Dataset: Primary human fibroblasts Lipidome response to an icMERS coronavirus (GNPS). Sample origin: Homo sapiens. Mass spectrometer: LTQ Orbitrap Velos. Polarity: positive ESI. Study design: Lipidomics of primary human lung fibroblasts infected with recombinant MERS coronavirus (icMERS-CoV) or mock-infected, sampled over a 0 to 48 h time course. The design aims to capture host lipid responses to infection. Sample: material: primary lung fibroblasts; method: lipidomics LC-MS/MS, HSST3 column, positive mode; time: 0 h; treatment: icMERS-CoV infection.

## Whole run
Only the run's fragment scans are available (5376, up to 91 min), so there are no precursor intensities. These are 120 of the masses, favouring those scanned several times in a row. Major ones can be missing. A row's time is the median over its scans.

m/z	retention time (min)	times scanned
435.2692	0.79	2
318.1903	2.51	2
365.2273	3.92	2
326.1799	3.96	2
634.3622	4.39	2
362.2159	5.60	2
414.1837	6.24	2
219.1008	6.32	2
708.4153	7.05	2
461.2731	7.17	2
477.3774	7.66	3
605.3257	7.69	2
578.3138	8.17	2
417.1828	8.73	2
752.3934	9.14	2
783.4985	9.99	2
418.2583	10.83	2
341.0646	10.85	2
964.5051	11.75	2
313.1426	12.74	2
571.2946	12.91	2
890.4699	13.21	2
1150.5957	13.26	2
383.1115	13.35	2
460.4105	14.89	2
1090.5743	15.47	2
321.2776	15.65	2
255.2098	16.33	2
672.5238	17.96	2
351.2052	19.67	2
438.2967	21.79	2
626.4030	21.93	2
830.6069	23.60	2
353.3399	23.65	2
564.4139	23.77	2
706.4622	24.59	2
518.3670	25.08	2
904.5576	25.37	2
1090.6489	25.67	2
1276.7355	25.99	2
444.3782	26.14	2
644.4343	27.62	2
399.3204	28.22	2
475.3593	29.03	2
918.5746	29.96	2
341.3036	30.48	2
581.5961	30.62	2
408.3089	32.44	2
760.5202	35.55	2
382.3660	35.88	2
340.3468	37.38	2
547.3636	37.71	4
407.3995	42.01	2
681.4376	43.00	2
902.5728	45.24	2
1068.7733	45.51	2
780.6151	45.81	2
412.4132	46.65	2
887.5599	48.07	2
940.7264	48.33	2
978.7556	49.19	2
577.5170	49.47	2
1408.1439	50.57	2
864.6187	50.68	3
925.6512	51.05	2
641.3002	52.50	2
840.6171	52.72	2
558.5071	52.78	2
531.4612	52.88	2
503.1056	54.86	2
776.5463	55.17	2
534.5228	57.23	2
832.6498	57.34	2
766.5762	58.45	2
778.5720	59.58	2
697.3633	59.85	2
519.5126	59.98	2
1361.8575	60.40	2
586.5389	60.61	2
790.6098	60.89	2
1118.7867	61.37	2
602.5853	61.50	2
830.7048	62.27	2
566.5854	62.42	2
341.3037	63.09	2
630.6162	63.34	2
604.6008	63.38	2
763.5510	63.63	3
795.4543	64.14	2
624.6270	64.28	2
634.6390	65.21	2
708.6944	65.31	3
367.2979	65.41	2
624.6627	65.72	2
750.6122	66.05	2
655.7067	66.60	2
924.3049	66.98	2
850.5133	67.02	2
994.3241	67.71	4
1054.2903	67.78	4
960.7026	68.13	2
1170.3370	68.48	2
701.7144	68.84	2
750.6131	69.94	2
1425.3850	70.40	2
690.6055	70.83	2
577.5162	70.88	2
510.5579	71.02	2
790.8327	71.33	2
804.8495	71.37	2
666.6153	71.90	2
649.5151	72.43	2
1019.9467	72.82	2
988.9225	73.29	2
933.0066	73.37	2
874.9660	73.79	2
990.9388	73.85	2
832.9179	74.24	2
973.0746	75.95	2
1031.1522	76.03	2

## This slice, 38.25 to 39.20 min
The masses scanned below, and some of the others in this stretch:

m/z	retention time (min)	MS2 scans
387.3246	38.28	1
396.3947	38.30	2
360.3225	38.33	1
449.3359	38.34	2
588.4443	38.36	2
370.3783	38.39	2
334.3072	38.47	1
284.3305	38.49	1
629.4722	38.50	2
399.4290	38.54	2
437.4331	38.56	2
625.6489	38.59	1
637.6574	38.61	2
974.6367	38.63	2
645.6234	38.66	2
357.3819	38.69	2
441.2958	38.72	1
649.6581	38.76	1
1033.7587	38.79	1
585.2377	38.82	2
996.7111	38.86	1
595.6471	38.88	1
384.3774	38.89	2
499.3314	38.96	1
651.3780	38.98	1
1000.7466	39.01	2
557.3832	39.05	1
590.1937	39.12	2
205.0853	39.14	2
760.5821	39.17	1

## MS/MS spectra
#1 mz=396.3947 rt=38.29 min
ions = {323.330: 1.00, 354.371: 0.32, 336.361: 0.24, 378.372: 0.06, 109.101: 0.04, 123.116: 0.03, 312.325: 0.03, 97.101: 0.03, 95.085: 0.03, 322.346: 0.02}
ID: Tentative formulas, best first: C24H50N3O+, score 0.18.

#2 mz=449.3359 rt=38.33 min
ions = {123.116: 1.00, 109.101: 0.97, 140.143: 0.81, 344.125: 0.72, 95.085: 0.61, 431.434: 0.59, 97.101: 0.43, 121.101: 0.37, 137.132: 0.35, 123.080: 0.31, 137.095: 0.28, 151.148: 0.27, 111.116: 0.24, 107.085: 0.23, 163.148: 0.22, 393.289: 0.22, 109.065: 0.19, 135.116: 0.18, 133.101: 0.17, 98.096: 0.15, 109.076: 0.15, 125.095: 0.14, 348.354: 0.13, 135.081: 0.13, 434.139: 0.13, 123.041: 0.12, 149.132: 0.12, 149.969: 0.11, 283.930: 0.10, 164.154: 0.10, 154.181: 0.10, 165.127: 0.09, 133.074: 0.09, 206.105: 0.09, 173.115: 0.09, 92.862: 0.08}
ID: Tentative formulas, best first: C26H45N2O4+, score 0.63. If right, neutral C26H44N2O4, [M+H]+. Assuming C26H45N2O4+: fragments: 165.127 C11H17O+, 163.148 C12H19+, 151.148 C11H19+, 149.132 C11H17+, 140.143 C9H18N+, 137.132 C10H17+, 137.095 C9H13O+, 135.116 C10H15+, 135.081 C9H11O+, 133.101 C10H13+, 125.095 C8H13O+, 123.116 C9H15+, 123.080 C8H11O+, 123.041 C2H7N2O4+, 121.101 C9H13+, 111.116 C8H15+, 109.101 C8H13+, 109.076 C6H9N2+, 109.065 C7H9O+, 107.085 C8H11+, 98.096 C6H12N+, 97.101 C7H13+, 95.085 C7H11+.

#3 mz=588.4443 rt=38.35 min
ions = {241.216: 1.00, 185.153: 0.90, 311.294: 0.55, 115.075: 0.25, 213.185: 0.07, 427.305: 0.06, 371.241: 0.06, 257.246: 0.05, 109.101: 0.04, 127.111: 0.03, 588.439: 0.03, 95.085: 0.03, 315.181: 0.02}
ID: Tentative formulas, best first: C32H62NO8+, score 0.83. Assuming C32H62NO8+: assigned product ions: 427.305 C24H43O6+, 371.241 C20H35O6+, 311.294 C20H39O2+, 257.246 C16H33O2+, 241.216 C15H29O2+, 213.185 C13H25O2+, 185.153 C11H21O2+, 115.075 C6H11O2+.

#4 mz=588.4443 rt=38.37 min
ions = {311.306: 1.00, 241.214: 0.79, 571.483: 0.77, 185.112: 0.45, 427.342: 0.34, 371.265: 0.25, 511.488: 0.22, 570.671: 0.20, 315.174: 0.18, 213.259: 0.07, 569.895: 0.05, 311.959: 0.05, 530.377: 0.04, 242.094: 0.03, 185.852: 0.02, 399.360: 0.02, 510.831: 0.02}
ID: Ion formula probably C32H62NO8+. Some main peaks are unassigned, so the spectrum may be mixed.

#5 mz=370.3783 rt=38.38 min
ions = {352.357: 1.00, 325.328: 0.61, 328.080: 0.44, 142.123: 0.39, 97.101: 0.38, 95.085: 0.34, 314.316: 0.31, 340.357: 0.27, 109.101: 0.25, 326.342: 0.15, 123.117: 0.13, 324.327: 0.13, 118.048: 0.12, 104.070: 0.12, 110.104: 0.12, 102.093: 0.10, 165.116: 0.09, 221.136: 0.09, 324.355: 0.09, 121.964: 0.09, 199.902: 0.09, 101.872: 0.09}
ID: Precursor loses C4H8 to 314.316. Low-mass fragments fit 142.123 C8H16NO+, 123.117 C9H15+, 109.101 C8H13+, 104.070 C4H10NO2+, 97.101 C7H13+, 95.085 C7H11+.

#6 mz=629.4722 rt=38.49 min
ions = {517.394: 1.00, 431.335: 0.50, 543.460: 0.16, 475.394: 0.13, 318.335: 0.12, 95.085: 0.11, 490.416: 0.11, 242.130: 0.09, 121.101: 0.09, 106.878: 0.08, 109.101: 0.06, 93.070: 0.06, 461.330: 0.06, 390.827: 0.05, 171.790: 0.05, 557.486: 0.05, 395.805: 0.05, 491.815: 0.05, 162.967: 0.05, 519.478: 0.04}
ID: Low-mass fragments fit 121.101 C9H13+, 109.101 C8H13+, 95.085 C7H11+, 93.070 C7H9+.

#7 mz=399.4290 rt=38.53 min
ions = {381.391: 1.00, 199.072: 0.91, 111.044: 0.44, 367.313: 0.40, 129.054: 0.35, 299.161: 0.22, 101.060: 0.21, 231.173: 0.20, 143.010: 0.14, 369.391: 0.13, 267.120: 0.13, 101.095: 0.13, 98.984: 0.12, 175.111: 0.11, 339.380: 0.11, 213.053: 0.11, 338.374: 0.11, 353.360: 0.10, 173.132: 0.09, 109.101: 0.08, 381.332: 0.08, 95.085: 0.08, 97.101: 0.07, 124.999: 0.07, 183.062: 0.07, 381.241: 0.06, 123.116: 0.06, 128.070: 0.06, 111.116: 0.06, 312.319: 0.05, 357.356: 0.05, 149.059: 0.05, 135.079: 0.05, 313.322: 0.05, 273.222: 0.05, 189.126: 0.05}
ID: Low-mass fragments fit 173.132 C13H17+, 129.054 C6H9O3+, 128.070 C6H10NO2+, 123.116 C9H15+, 111.116 C8H15+, 111.044 C6H7O2+, 109.101 C8H13+, 101.060 C5H9O2+, 97.101 C7H13+, 95.085 C7H11+.

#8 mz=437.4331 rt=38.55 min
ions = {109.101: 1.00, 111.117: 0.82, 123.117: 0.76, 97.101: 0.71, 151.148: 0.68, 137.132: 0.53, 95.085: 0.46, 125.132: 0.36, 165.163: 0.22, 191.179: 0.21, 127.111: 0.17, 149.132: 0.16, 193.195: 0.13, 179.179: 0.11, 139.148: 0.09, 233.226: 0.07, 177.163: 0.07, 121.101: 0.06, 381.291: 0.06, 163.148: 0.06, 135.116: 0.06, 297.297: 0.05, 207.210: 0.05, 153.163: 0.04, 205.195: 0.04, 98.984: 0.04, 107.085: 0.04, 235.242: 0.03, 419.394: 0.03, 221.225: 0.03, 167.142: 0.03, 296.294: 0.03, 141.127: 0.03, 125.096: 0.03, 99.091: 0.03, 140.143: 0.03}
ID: C29H57O2+; most likely C29H56O2 as [M+H]+. No structure assigned. Estimated probability 0.86.
Fragment ions:
- 233.226 = C17H29+
- 207.210 = C15H27+
- 193.195 = C14H25+
- 191.179 = C14H23+
- 179.179 = C13H23+
- 177.163 = C13H21+
- 165.163 = C12H21+
- 163.148 = C12H19+
- 151.148 = C11H19+
- 149.132 = C11H17+
- 139.148 = C10H19+
- 137.132 = C10H17+
- 135.116 = C10H15+
- 127.111 = C8H15O+
- 125.132 = C9H17+
- 123.117 = C9H15+
- 121.101 = C9H13+
- 111.117 = C8H15+
- 109.101 = C8H13+
- 97.101 = C7H13+
- 95.085 = C7H11+

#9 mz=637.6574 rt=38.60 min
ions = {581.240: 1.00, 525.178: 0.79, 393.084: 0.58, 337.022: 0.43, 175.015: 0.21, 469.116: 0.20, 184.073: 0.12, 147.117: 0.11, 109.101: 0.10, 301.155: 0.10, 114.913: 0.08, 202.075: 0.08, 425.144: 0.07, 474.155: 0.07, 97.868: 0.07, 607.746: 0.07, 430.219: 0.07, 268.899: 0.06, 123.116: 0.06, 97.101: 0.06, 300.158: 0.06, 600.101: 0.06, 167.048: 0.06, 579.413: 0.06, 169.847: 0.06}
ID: Low-mass fragments fit 147.117 C11H15+, 123.116 C9H15+, 109.101 C8H13+, 97.101 C7H13+.

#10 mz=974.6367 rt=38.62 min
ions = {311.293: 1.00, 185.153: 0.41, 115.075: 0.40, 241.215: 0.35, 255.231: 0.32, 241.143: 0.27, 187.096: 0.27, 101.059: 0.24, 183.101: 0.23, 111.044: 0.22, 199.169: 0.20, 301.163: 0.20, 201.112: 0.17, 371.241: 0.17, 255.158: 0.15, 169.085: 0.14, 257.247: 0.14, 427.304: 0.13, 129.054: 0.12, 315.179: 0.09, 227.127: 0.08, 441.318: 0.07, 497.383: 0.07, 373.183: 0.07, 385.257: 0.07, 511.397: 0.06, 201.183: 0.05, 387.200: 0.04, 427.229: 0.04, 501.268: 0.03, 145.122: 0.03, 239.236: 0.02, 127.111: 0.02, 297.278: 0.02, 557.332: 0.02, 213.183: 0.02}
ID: Low-mass fragments fit 129.054 C6H9O3+, 115.075 C6H11O2+, 111.044 C6H7O2+, 101.059 C5H9O2+.

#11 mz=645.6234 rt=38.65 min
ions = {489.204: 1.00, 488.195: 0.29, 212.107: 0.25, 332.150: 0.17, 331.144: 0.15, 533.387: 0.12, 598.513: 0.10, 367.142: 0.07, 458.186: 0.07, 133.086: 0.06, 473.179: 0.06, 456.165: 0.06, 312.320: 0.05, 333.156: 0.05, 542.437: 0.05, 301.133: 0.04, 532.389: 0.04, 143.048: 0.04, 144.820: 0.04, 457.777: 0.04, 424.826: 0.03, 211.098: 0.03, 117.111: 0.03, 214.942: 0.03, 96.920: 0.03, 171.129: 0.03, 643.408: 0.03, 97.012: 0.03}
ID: Ion formula C40H82N2NaO2+; adduct and structure open. Another ion of the same compound would help confirm this. Some main peaks are unassigned, so the spectrum may be mixed.

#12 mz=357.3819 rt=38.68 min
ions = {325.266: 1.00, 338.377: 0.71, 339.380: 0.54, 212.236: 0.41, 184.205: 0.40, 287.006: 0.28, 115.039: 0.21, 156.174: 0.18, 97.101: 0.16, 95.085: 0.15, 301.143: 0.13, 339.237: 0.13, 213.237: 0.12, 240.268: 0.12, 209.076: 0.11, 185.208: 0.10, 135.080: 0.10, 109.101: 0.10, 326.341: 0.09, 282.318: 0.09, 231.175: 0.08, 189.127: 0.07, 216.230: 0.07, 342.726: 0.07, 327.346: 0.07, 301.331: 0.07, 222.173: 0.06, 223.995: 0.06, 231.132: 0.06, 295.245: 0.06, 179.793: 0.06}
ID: Low-mass fragments fit 156.174 C10H22N+, 135.080 C9H11O+, 115.039 C5H7O3+, 109.101 C8H13+, 97.101 C7H13+, 95.085 C7H11+.

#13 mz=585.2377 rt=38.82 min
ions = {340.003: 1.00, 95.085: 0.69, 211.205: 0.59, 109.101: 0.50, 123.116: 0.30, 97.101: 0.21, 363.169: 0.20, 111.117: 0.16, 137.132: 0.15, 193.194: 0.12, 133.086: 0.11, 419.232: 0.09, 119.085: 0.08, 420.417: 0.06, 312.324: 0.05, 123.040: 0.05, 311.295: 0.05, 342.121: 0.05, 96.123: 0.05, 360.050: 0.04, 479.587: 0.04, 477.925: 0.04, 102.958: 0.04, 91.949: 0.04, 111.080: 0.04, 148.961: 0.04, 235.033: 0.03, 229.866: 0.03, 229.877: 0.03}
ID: Low-mass fragments fit 137.132 C10H17+, 133.086 C6H13O3+, 123.116 C9H15+, 119.085 C9H11+, 111.117 C8H15+, 109.101 C8H13+, 97.101 C7H13+, 95.085 C7H11+.

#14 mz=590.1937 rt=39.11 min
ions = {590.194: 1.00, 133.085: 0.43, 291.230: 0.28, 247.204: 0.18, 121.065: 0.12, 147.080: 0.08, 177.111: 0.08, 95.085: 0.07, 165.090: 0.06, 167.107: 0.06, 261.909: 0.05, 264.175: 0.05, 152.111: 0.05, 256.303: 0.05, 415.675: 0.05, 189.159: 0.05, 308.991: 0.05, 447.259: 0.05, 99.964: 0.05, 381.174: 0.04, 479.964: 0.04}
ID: Low-mass fragments fit 167.107 C10H15O2+, 133.085 C6H13O3+, 121.065 C8H9O+, 95.085 C7H11+. Possible markers: 133.085 (polyethylene glycol unit).

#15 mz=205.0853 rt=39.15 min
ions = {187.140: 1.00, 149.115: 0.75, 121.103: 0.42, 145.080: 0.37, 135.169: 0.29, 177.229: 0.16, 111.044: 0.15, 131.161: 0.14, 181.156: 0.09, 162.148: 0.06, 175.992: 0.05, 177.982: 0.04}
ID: Ion formula C12H13O3+; adduct and structure open. This scan alone may not settle the call. Some main peaks are unassigned, so the spectrum may be mixed.

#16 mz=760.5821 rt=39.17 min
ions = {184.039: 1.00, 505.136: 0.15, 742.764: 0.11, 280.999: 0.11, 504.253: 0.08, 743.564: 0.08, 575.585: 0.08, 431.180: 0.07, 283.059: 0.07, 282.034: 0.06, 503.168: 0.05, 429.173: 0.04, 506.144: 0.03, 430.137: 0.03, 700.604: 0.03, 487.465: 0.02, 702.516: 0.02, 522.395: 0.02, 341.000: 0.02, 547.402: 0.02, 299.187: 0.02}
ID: Ion formula C42H83NO8P+; adduct and structure open. Estimated probability 0.92. Class: Glycerophospholipids.
Fragment ions:
- 184.039 = C11H6NO2+

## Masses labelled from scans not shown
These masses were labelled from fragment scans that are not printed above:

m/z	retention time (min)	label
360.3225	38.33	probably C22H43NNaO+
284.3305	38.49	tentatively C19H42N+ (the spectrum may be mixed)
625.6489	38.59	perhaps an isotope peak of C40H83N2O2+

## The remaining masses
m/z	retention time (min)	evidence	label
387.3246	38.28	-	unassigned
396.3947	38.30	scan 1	unassigned
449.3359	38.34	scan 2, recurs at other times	unassigned (perhaps background, or a peak's tail)
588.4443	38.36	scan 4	tentatively C32H62NO8+ (the spectrum may be mixed)
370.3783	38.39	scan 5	unassigned
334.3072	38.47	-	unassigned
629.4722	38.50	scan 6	unassigned
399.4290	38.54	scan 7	unassigned
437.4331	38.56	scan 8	probably C29H56O2 [M+H]+
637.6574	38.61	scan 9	unassigned
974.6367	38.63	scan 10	unassigned
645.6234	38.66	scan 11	probably C40H82N2NaO2+ (the spectrum may be mixed)
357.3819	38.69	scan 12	unassigned
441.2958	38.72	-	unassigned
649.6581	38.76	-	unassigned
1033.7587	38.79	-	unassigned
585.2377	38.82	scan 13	unassigned
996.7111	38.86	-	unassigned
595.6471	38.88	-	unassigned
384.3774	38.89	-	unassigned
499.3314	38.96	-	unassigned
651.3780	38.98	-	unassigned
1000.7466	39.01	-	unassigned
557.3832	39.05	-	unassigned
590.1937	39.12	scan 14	unassigned
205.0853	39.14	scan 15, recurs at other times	probably C12H13O3+ (the spectrum may be mixed) (perhaps background, or a peak's tail)
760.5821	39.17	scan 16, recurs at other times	C42H83NO8P+ (perhaps background, or a peak's tail)